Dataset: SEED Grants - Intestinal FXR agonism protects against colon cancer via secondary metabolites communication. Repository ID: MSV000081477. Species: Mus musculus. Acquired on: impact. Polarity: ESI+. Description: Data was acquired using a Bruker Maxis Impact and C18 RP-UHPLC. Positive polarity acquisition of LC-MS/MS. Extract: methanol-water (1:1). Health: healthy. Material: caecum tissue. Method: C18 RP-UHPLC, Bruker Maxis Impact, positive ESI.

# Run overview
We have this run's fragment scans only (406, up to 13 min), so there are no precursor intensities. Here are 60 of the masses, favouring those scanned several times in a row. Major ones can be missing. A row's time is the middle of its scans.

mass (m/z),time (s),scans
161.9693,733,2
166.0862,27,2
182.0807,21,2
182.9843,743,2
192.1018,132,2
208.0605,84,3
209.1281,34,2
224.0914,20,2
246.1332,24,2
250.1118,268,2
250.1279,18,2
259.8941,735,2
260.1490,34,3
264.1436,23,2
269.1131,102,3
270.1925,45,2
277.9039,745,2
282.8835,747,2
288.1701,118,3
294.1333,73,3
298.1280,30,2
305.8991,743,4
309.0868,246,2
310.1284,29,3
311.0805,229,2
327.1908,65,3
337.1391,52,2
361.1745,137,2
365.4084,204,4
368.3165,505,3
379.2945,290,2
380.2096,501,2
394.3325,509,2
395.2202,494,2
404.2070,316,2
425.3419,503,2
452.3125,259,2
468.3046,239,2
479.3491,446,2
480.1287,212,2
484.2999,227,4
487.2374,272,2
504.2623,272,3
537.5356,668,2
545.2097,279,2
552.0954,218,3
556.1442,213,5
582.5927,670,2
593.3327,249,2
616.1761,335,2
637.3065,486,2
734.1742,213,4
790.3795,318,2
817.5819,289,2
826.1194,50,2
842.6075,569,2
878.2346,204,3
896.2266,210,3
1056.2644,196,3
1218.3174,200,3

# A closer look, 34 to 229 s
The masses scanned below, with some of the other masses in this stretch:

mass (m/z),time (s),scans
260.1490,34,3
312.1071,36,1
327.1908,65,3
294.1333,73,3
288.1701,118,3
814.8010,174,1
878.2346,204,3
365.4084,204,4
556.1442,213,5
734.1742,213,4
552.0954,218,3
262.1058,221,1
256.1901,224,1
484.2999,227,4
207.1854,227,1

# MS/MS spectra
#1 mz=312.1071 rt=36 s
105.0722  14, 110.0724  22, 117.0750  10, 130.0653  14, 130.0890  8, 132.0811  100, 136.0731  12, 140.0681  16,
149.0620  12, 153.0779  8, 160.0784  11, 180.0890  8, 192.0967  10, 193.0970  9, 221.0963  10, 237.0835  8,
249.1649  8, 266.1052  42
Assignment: Ion formula probably C14H18NO7+.
Peak formulas, by exact mass:
- 130.0653 = C9H8N+
- 132.0811 = C9H10N+

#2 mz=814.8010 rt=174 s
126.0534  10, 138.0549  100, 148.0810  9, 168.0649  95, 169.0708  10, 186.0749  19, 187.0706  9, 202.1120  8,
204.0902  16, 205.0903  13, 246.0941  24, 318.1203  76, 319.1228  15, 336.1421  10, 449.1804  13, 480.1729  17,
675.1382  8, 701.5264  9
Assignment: By mass alone: 168.0649 C8H10NO3+, 138.0549 C7H8NO2+. No formula scored well. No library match.

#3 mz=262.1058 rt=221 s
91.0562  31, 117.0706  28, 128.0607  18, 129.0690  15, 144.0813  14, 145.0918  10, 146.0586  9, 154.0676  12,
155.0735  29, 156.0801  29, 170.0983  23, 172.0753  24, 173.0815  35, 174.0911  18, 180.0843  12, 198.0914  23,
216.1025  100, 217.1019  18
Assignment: Ion C14H16NO4+, likely [M+H]+ of C14H15NO4; structure open.
Peak formulas, by exact mass:
- 117.0706 = C9H9+
- 129.0690 = C10H9+
- 144.0813 = C10H10N+
- 155.0735 = C11H9N+•
- 156.0801 = C11H10N+
- 172.0753 = C11H10NO+
- 173.0815 = C8H13O4+
- 174.0911 = C11H12NO+
- 198.0914 = C13H12NO+
- 216.1025 = C13H14NO2+

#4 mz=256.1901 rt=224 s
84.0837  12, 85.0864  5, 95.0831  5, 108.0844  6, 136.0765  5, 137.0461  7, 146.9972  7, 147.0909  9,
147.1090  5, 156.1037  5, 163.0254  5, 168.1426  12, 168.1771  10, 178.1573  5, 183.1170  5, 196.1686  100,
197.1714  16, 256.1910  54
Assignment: Ion formula probably C14H26NO3+.
Peak formulas, by exact mass:
- 136.0765 = C8H10NO+
- 196.1686 = C12H22NO+
- 256.1910 = precursor

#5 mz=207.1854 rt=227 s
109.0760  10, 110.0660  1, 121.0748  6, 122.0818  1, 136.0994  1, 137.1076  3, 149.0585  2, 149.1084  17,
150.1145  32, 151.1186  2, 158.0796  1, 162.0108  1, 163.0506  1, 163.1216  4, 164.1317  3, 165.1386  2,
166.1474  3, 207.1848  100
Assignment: Ion C13H23N2+, likely [M+H]+ of C13H22N2; structure open.
Peak formulas, by exact mass:
- 109.0760 = C6H9N2+
- 137.1076 = C8H13N2+
- 150.1145 = C9H14N2+•
- 165.1386 = C10H17N2+
- 207.1848 = precursor

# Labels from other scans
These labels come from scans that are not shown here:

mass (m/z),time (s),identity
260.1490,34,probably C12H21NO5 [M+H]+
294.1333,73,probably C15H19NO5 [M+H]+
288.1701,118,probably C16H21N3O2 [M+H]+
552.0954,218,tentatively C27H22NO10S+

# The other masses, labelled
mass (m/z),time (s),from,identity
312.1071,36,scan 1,tentatively C14H18NO7+
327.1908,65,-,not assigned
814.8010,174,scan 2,not assigned
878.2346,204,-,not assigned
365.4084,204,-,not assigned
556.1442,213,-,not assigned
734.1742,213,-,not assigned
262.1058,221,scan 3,probably C14H15NO4 [M+H]+
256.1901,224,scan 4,tentatively C14H26NO3+
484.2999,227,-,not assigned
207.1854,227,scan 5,probably C13H22N2 [M+H]+